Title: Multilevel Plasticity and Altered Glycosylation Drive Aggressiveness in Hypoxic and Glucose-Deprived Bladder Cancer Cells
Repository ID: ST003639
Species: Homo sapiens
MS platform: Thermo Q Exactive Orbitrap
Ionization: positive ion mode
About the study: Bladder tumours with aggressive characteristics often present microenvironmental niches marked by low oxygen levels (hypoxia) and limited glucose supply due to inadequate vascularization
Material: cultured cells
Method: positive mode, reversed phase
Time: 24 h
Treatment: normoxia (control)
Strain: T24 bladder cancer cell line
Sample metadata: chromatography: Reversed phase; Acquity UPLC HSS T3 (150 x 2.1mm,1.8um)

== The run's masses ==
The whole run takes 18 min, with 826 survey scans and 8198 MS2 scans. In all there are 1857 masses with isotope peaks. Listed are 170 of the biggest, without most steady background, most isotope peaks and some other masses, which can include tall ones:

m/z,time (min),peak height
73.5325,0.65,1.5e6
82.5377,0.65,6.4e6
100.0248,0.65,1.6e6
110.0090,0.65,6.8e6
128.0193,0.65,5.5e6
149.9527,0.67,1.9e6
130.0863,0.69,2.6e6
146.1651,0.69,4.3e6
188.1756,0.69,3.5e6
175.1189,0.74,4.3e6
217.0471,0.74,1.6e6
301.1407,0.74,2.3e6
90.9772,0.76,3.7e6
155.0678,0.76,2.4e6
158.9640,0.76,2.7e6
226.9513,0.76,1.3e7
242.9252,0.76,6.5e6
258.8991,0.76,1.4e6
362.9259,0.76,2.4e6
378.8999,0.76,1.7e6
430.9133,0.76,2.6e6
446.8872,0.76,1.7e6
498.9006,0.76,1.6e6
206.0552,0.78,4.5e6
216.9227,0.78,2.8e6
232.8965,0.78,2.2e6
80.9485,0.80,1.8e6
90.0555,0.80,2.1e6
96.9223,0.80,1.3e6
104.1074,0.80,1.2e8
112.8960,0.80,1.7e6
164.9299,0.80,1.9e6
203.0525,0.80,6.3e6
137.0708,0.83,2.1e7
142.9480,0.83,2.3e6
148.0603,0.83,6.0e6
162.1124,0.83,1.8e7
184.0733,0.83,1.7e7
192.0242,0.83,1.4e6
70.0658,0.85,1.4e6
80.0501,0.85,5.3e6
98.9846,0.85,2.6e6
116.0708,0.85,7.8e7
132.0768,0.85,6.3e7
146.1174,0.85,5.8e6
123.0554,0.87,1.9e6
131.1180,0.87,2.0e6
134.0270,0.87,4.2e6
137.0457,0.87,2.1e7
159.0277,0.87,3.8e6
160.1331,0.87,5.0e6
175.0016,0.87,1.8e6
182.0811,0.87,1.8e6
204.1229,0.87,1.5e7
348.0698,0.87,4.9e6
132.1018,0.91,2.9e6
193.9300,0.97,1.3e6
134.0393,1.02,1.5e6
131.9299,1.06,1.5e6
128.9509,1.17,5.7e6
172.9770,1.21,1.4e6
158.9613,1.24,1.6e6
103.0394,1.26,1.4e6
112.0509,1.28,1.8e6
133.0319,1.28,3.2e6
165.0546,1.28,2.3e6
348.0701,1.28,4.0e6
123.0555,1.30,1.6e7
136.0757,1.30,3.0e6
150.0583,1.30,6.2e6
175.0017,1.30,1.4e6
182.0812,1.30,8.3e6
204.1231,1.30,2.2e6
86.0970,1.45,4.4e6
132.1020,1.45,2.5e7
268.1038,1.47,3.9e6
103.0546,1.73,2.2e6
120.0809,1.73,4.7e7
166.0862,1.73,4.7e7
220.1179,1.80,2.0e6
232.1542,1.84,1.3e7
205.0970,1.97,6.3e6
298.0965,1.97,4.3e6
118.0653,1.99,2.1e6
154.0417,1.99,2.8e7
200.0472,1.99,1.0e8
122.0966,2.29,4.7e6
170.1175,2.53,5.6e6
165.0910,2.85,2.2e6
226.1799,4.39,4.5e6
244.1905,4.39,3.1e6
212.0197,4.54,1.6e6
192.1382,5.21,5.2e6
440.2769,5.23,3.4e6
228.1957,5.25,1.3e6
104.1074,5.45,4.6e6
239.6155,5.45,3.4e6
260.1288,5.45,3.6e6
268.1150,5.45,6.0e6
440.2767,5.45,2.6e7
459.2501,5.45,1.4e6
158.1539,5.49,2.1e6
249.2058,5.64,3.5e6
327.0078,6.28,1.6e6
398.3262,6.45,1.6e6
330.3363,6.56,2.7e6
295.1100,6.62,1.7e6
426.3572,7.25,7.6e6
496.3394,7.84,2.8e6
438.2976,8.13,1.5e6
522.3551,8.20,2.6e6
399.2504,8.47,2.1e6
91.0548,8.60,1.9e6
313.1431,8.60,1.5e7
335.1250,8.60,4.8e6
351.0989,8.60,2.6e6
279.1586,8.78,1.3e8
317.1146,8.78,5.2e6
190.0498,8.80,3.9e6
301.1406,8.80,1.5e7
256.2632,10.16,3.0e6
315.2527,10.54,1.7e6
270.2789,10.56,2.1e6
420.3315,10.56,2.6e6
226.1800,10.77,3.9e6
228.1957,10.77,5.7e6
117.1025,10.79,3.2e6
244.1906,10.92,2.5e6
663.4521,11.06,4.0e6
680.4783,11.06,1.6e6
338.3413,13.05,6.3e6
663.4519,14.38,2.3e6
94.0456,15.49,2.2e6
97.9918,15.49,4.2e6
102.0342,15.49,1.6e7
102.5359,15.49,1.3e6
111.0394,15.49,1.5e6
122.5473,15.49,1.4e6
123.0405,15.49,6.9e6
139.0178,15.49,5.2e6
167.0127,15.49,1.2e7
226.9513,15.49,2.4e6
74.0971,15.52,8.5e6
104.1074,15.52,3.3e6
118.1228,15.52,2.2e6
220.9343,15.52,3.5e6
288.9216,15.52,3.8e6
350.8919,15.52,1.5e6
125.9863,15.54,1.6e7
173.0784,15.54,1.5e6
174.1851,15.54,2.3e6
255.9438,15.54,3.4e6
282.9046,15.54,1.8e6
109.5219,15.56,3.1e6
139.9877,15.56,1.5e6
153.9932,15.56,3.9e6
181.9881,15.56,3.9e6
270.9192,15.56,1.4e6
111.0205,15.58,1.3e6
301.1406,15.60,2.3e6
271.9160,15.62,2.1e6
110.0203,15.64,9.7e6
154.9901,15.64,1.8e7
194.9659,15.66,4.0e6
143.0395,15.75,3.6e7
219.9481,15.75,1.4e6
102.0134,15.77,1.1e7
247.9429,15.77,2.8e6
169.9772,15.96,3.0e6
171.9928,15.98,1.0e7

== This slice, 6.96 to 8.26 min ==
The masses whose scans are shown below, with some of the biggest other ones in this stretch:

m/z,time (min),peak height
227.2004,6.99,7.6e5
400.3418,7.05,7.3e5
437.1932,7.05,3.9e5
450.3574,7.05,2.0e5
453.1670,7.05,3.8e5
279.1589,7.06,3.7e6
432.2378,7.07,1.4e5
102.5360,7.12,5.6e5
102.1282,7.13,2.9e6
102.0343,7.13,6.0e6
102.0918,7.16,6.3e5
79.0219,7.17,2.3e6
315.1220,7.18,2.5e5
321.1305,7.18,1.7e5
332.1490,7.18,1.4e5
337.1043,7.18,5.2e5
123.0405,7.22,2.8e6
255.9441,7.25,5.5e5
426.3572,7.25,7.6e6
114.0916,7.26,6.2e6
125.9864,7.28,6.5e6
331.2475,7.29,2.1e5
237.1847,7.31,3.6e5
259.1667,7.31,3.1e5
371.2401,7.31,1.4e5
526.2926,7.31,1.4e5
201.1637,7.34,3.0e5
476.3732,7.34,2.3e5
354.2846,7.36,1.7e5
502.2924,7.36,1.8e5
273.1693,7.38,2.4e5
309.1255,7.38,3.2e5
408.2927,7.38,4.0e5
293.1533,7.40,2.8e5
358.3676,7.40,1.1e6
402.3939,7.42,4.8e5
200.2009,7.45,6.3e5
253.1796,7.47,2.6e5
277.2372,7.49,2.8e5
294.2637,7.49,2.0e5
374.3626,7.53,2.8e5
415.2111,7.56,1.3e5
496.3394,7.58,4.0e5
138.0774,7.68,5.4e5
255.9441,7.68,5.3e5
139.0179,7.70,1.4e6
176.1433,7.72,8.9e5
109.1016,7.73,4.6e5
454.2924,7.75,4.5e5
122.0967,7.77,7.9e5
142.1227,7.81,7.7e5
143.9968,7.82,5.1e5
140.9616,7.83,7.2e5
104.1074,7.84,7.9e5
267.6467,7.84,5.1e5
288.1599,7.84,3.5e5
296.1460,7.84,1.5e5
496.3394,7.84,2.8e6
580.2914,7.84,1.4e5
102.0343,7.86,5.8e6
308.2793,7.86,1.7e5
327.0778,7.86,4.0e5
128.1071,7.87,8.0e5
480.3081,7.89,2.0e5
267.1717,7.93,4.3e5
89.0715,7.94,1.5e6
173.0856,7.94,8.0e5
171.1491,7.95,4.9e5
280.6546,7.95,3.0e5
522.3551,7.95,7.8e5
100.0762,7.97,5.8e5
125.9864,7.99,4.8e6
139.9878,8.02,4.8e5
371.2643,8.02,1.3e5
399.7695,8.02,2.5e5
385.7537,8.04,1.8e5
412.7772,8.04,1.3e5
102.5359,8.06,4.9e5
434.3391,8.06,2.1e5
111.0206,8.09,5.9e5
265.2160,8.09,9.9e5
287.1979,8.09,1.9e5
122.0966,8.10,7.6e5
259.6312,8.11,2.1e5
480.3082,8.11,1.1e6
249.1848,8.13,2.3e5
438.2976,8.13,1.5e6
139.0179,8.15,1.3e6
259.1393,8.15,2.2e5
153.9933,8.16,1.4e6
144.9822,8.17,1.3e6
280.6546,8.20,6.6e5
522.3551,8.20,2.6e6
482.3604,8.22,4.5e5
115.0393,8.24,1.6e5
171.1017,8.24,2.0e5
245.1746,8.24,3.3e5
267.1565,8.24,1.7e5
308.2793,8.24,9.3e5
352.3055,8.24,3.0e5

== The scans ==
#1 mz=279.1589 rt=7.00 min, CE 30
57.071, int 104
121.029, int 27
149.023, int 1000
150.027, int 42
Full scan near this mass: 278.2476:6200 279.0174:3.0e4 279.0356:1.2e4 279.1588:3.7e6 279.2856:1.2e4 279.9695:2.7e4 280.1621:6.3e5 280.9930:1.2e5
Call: Tentatively Dibutyl phthalate, CCCCOC(=O)c1ccccc1C(=O)OCCCC or a related isomer (C16H22O4, [M+H]+). Confidence 0.68. Likely class: Benzene and substituted derivatives.
Peak assignments: 57.071: C4H9+ | 149.023: C8H5O3+

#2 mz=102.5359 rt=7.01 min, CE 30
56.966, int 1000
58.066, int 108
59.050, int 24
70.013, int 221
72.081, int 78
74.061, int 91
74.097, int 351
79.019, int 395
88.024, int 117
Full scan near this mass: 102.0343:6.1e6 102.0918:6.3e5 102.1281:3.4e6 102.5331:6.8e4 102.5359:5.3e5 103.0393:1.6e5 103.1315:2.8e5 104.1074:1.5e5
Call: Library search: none. No formula scored well. The spectrum may be mixed.

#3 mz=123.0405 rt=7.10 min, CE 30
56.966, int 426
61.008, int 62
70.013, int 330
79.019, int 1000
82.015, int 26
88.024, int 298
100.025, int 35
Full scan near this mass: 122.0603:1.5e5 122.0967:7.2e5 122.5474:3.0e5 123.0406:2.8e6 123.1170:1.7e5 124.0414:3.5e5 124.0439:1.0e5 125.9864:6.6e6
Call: Likely magnesium adduct ion: MgC4H7N2O+. Confidence 0.75.

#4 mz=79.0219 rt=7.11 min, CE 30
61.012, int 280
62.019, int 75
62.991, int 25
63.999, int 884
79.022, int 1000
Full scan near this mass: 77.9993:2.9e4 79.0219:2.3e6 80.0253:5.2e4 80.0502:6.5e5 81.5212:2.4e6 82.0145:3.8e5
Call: Best ion formula, uncertain: C2H7OS+. Confidence 0.90.
Peak assignments: 61.012: C2H5S+ (H2O lost) | 79.022: precursor
Possible structures for C2H6OS [M+H]+ (probability): Dimethyl sulfoxide, C[S+](C)[O-] (0.41) | 2-Mercaptoethanol, OCCS (0.04) | none of these (0.55)

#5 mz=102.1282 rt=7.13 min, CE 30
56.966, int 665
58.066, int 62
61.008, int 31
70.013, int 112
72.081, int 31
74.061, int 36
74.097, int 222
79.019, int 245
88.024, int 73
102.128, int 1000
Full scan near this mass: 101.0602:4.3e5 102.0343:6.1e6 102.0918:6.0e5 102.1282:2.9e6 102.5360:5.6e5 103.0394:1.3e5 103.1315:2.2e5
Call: Best ion formula, uncertain: C6H16N+. This spectrum alone may not be enough to confirm it. The spectrum may be mixed.

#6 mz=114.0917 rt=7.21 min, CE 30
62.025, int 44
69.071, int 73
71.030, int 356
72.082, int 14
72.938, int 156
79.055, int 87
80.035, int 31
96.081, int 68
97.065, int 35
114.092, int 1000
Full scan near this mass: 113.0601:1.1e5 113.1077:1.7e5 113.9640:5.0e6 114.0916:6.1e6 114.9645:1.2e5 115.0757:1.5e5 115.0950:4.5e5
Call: Ion formula C6H12NO+; adduct and structure open.

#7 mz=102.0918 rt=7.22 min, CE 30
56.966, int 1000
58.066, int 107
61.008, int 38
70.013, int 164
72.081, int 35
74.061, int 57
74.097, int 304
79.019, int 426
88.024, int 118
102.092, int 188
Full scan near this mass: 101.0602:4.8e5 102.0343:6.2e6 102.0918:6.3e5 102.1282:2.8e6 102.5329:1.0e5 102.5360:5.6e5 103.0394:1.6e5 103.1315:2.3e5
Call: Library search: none. No formula scored well. Neutral losses: CO to 74.097. Small ions: 74.097 C4H12N+, 74.061 C3H8NO+, 58.066 C3H8N+. The spectrum may be mixed.

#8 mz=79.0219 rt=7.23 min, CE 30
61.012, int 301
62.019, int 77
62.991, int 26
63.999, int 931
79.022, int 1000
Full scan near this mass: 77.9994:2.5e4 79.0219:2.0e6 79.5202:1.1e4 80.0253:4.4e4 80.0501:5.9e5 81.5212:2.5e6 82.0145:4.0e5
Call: Best ion formula, uncertain: C2H7OS+. Confidence 0.90.
Peak assignments: 61.012: C2H5S+ (H2O lost) | 79.022: precursor
Possible structures for C2H6OS [M+H]+ (probability): Dimethyl sulfoxide, C[S+](C)[O-] (0.41) | 2-Mercaptoethanol, OCCS (0.04) | none of these (0.55)

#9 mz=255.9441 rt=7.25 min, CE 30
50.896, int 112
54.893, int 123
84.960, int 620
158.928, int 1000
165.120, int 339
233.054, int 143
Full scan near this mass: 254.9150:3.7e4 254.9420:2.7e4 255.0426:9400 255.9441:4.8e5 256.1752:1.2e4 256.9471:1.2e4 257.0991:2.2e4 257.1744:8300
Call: Likely inorganic or metal-containing ion. A better scan would help confirm this. Confidence 0.78.

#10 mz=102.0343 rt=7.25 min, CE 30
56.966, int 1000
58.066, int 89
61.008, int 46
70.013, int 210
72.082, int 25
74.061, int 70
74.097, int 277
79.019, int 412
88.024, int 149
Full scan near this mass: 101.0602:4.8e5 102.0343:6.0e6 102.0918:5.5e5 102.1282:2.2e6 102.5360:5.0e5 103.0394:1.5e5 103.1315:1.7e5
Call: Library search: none. No formula scored well.

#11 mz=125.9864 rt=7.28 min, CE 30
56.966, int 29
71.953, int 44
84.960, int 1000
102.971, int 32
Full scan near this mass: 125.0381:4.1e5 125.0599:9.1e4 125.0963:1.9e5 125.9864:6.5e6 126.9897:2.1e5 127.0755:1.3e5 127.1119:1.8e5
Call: Likely inorganic or metal-containing ion. Confidence 0.65.

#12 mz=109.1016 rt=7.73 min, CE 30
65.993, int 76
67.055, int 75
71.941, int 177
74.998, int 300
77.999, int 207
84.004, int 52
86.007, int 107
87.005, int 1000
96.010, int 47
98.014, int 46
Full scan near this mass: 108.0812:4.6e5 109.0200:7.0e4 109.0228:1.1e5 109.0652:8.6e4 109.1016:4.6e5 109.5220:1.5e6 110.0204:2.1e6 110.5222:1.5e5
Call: Best ion formula, uncertain: C8H13+. This spectrum alone may not be enough to confirm it. Much of the strong signal is not assigned to this ion. The spectrum may be mixed.

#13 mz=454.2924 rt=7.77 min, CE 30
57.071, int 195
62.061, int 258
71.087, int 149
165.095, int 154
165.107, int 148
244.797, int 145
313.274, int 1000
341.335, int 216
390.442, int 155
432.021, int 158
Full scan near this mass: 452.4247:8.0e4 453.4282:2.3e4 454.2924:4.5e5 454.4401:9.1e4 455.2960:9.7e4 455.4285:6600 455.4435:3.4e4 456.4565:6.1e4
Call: Level 3: LPE 16:0 | C21H44NO7P | [M+H]+. The spectrum gives chain length, not branching or attachment site.
Peak assignments: 57.071: C4H9+ | 62.061: C2H8NO+ | 71.087: C5H11+ | 313.274: C19H37O3+

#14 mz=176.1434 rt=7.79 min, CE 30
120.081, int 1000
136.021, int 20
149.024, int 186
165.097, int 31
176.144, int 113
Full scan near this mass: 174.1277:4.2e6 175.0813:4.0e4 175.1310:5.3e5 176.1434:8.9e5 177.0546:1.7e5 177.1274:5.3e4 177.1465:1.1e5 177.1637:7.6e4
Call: Ion formula C12H18N+; adduct and structure open. Confidence 0.98.
Peak assignments: 120.081: C8H10N+ (C4H8 lost) | 176.144: precursor

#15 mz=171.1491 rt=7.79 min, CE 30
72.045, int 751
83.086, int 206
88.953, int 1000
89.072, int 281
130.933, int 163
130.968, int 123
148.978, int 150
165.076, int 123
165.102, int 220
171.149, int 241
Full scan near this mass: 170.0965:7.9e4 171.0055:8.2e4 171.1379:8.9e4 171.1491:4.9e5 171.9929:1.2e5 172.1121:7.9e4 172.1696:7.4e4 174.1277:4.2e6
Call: Ion C9H19N2O+, likely [M+H]+ of C9H18N2O; structure open. Much of the strong signal is not assigned to this ion.

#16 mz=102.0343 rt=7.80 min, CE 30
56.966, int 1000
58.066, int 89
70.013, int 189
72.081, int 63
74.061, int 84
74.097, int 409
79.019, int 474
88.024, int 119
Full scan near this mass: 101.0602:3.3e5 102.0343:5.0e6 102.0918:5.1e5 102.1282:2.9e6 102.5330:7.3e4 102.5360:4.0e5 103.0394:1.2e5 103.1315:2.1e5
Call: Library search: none. No formula scored well.

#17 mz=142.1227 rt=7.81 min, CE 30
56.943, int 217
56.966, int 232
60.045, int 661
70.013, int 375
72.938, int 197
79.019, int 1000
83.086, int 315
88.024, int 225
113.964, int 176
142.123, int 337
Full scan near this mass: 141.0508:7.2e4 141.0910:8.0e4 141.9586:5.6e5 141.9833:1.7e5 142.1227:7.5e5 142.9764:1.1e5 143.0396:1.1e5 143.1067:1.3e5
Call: Ion formula C8H16NO+; adduct and structure open. Much of the strong signal is not assigned to this ion. The spectrum may be mixed.

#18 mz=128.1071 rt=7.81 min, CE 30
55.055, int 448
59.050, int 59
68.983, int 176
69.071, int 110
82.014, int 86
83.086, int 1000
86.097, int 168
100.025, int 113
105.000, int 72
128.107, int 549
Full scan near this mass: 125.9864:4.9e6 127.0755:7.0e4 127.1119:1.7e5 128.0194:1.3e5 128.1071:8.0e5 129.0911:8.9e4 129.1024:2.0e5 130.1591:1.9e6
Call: Best ion formula, uncertain: C7H14NO+. Confidence 0.86.
Peak assignments: 55.055: C4H7+ (C3H7NO lost) | 59.050: C3H7O+ (C4H7N lost) | 69.071: C5H9+ (C2H5NO lost) | 83.086: C6H11+ (CH3NO lost) | 86.097: C5H12N+ (C2H2O lost) | 128.107: precursor
Possible structures for C7H13NO [M+H]+ (probability): N-Cyclohexylformamide, O=CNC1CCCCC1 (0.29) | Cyclohexanecarboxamide, NC(=O)C1CCCCC1 (0.05) | none of these (0.66)

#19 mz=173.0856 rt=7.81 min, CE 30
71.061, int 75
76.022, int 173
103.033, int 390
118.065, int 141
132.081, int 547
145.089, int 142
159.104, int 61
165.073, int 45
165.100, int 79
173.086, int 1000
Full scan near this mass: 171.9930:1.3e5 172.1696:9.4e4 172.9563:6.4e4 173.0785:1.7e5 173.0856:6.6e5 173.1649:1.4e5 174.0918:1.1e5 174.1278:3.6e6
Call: Best ion formula, uncertain: C6H13N4S+.

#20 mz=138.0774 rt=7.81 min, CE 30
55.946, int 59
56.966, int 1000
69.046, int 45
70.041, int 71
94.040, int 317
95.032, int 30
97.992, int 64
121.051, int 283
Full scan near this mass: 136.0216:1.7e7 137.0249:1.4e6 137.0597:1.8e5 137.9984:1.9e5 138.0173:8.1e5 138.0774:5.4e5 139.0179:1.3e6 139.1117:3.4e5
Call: Ion formula C5H8N5+; adduct and structure open. The spectrum may be mixed.

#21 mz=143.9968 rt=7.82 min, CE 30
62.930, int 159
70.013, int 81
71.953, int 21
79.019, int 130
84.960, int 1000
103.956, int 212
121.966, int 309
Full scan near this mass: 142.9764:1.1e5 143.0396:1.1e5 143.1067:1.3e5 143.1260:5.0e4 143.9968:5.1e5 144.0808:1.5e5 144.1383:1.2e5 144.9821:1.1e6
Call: Likely inorganic or metal-containing ion. Confidence 0.80.

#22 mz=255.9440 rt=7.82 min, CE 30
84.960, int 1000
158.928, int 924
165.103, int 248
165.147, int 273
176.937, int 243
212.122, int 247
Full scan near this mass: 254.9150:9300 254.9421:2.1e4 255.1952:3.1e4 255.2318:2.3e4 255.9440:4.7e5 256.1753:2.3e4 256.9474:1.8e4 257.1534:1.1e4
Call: Likely inorganic or metal-containing ion. Confidence 0.80.

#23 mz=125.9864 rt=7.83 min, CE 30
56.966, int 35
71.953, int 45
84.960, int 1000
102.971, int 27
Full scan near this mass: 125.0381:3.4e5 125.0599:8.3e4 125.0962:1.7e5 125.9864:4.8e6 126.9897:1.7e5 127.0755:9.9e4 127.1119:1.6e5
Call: Likely inorganic or metal-containing ion. Confidence 0.65.

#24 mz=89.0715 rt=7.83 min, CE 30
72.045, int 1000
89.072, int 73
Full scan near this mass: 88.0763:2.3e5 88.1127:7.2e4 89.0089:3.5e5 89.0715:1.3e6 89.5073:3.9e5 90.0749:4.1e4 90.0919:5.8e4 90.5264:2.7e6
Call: Ion C3H9N2O+, likely [M+H]+ of C3H8N2O; structure open. Confidence 0.85.
Peak assignments: 72.045: C3H6NO+ (NH3 lost) | 89.072: precursor
Possible structures for C3H8N2O [M+H]+ (probability): 1,1-Dimethylurea, CN(C)C(N)=O (0.07) | alaninamide, CC(N)C(N)=O (0.04) | beta-alaninamide, NCCC(N)=O (0.03) | none of these (0.86)

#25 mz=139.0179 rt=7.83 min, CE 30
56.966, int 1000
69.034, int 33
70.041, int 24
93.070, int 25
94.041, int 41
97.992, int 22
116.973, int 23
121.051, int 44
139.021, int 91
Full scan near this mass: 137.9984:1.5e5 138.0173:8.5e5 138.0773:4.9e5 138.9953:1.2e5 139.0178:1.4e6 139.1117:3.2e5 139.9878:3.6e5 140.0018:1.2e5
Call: Likely inorganic or metal-containing ion. Confidence 0.80.

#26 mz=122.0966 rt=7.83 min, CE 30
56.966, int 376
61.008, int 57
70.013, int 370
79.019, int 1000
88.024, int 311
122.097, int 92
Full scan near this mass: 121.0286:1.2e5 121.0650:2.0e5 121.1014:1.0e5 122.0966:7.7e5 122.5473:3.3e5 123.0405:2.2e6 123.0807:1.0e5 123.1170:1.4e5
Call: Best ion formula, uncertain: C8H12N+. This spectrum alone may not be enough to confirm it. Much of the strong signal is not assigned to this ion.

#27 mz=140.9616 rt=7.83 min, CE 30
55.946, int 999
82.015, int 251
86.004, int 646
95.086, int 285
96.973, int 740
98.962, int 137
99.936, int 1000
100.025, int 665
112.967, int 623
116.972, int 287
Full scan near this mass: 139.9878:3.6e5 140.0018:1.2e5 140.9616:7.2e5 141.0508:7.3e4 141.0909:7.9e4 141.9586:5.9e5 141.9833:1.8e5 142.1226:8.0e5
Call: Likely inorganic or metal-containing ion. Confidence 0.80.

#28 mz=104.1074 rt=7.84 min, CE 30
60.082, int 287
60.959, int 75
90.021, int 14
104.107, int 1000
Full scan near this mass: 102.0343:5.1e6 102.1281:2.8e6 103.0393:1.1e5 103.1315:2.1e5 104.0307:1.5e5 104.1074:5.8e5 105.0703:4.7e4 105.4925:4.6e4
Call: Best ion formula, uncertain: C5H14NO+. May be an in-source fragment. Confidence 0.51.
Peak assignments: 60.082: C3H10N+ (C2H4O lost) | 104.107: precursor

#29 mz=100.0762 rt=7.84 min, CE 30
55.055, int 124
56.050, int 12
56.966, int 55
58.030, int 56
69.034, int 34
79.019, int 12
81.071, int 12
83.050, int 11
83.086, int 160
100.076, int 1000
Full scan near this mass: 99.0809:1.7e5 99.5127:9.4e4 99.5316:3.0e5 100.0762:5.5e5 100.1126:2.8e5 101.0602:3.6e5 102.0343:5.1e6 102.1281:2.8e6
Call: Best ion formula, uncertain: C5H10NO+. The spectrum may be mixed.

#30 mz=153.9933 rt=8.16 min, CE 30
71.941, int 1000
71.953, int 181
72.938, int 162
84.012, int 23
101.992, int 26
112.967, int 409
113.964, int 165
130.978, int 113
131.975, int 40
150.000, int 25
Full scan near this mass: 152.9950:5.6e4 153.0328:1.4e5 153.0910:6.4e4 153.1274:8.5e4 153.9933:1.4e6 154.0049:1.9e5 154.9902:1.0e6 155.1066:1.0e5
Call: Likely inorganic or metal-containing ion. Confidence 0.80.

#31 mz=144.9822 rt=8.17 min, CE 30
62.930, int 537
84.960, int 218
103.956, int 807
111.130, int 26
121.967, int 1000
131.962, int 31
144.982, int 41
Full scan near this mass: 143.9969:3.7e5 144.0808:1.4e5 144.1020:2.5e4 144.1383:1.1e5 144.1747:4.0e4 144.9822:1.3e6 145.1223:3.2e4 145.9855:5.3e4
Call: Likely inorganic or metal-containing ion. Confidence 0.80.

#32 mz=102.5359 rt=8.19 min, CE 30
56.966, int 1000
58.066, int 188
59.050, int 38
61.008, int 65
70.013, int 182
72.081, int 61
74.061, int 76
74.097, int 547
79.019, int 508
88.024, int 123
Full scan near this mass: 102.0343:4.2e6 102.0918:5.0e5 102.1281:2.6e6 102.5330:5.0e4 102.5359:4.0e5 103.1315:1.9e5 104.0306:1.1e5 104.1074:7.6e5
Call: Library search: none. No formula scored well. The spectrum may be mixed.

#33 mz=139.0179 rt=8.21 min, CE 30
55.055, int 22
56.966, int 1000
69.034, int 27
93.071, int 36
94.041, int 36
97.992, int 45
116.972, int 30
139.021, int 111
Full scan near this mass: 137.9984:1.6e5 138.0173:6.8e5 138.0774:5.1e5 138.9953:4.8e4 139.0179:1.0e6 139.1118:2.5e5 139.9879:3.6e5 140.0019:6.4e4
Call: Likely calcium adduct ion: CaC4H7N2O+. A better scan would help confirm this. Confidence 0.90.

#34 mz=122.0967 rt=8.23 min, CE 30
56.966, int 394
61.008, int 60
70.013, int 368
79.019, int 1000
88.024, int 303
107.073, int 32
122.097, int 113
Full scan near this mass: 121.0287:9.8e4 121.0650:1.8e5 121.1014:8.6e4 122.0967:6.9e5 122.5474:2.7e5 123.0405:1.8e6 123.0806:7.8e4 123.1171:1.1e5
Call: Best ion formula, uncertain: C8H12N+. This spectrum alone may not be enough to confirm it. Much of the strong signal is not assigned to this ion.

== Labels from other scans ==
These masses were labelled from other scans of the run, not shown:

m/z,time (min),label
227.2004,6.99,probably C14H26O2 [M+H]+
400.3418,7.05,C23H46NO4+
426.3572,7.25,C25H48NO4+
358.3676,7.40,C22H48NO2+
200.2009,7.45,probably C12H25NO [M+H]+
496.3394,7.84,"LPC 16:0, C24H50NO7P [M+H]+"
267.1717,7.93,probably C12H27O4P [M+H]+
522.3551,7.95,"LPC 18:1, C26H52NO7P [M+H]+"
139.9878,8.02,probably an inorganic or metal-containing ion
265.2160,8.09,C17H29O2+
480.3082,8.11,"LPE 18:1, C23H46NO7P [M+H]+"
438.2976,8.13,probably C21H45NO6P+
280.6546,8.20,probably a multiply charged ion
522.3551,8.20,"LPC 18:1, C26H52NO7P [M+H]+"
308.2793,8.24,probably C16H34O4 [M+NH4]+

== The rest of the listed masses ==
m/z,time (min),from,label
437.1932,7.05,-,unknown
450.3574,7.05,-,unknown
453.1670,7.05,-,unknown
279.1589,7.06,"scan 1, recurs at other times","tentatively Dibutyl phthalate or an isomer, C16H22O4 [M+H]+, usually a lab contaminant (perhaps background, or a peak's tail)"
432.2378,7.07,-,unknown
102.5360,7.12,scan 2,unknown
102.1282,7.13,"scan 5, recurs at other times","tentatively C6H16N+ (the spectrum may be mixed) (perhaps background, or a peak's tail)"
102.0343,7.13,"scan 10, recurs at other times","unknown (perhaps background, or a peak's tail)"
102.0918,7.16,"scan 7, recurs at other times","unknown (perhaps background, or a peak's tail)"
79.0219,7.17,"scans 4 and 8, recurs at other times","tentatively C2H7OS+ (perhaps background, or a peak's tail)"
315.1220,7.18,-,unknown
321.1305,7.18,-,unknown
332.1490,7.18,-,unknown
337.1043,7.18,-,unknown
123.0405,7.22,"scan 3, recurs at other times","probably a magnesium adduct ion (perhaps background, or a peak's tail)"
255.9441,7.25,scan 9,probably an inorganic or metal-containing ion
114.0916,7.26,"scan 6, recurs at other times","probably C6H12NO+ (perhaps background, or a peak's tail)"
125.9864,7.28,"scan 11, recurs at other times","probably an inorganic or metal-containing ion (perhaps background, or a peak's tail)"
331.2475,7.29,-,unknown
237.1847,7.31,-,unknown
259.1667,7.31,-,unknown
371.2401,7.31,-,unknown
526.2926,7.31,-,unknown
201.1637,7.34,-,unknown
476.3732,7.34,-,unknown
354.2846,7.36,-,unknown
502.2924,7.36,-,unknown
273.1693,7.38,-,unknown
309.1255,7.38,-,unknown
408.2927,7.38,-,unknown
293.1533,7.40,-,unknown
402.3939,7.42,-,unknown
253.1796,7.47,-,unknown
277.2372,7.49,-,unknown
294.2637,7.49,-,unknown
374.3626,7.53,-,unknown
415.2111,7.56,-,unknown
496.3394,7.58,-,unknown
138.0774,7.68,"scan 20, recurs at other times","probably C5H8N5+ (the spectrum may be mixed) (perhaps background, or a peak's tail)"
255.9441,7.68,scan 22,probably an inorganic or metal-containing ion
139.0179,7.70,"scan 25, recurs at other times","probably an inorganic or metal-containing ion (perhaps background, or a peak's tail)"
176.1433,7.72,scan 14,C12H18N+
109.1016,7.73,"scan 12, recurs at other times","tentatively C8H13+ (the spectrum may be mixed) (perhaps background, or a peak's tail)"
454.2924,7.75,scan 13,"LPE 16:0, C21H44NO7P [M+H]+"
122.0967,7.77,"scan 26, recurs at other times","tentatively C8H12N+ (the spectrum may be mixed) (perhaps background, or a peak's tail)"
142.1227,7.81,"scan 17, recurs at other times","probably C8H16NO+ (the spectrum may be mixed) (perhaps background, or a peak's tail)"
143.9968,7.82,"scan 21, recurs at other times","probably an inorganic or metal-containing ion (perhaps background, or a peak's tail)"
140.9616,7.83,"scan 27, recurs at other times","probably an inorganic or metal-containing ion (perhaps background, or a peak's tail)"
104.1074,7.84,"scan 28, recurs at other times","tentatively C5H14NO+ (perhaps background, or a peak's tail)"
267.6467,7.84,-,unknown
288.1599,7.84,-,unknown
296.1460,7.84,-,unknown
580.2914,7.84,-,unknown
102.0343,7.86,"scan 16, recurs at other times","unknown (perhaps background, or a peak's tail)"
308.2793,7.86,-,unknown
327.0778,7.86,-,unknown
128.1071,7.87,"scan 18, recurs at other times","tentatively C7H14NO+ (perhaps background, or a peak's tail)"
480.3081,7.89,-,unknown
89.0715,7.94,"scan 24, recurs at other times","probably C3H8N2O [M+H]+ (perhaps background, or a peak's tail)"
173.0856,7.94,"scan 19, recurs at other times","tentatively C6H13N4S+ (perhaps background, or a peak's tail)"
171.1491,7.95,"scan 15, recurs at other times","probably C9H18N2O [M+H]+ (the spectrum may be mixed) (perhaps background, or a peak's tail)"
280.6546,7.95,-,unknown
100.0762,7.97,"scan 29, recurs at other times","tentatively C5H10NO+ (the spectrum may be mixed) (perhaps background, or a peak's tail)"
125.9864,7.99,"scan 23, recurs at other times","probably an inorganic or metal-containing ion (perhaps background, or a peak's tail)"
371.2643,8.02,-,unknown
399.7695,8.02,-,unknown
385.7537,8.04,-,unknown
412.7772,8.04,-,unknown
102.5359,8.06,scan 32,unknown
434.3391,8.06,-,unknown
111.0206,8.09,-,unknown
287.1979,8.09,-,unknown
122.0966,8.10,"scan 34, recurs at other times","tentatively C8H12N+ (the spectrum may be mixed) (perhaps background, or a peak's tail)"
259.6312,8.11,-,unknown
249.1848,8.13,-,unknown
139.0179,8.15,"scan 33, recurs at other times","probably a calcium adduct ion (perhaps background, or a peak's tail)"
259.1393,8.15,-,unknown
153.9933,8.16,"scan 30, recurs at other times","probably an inorganic or metal-containing ion (perhaps background, or a peak's tail)"
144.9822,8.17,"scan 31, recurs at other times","probably an inorganic or metal-containing ion (perhaps background, or a peak's tail)"
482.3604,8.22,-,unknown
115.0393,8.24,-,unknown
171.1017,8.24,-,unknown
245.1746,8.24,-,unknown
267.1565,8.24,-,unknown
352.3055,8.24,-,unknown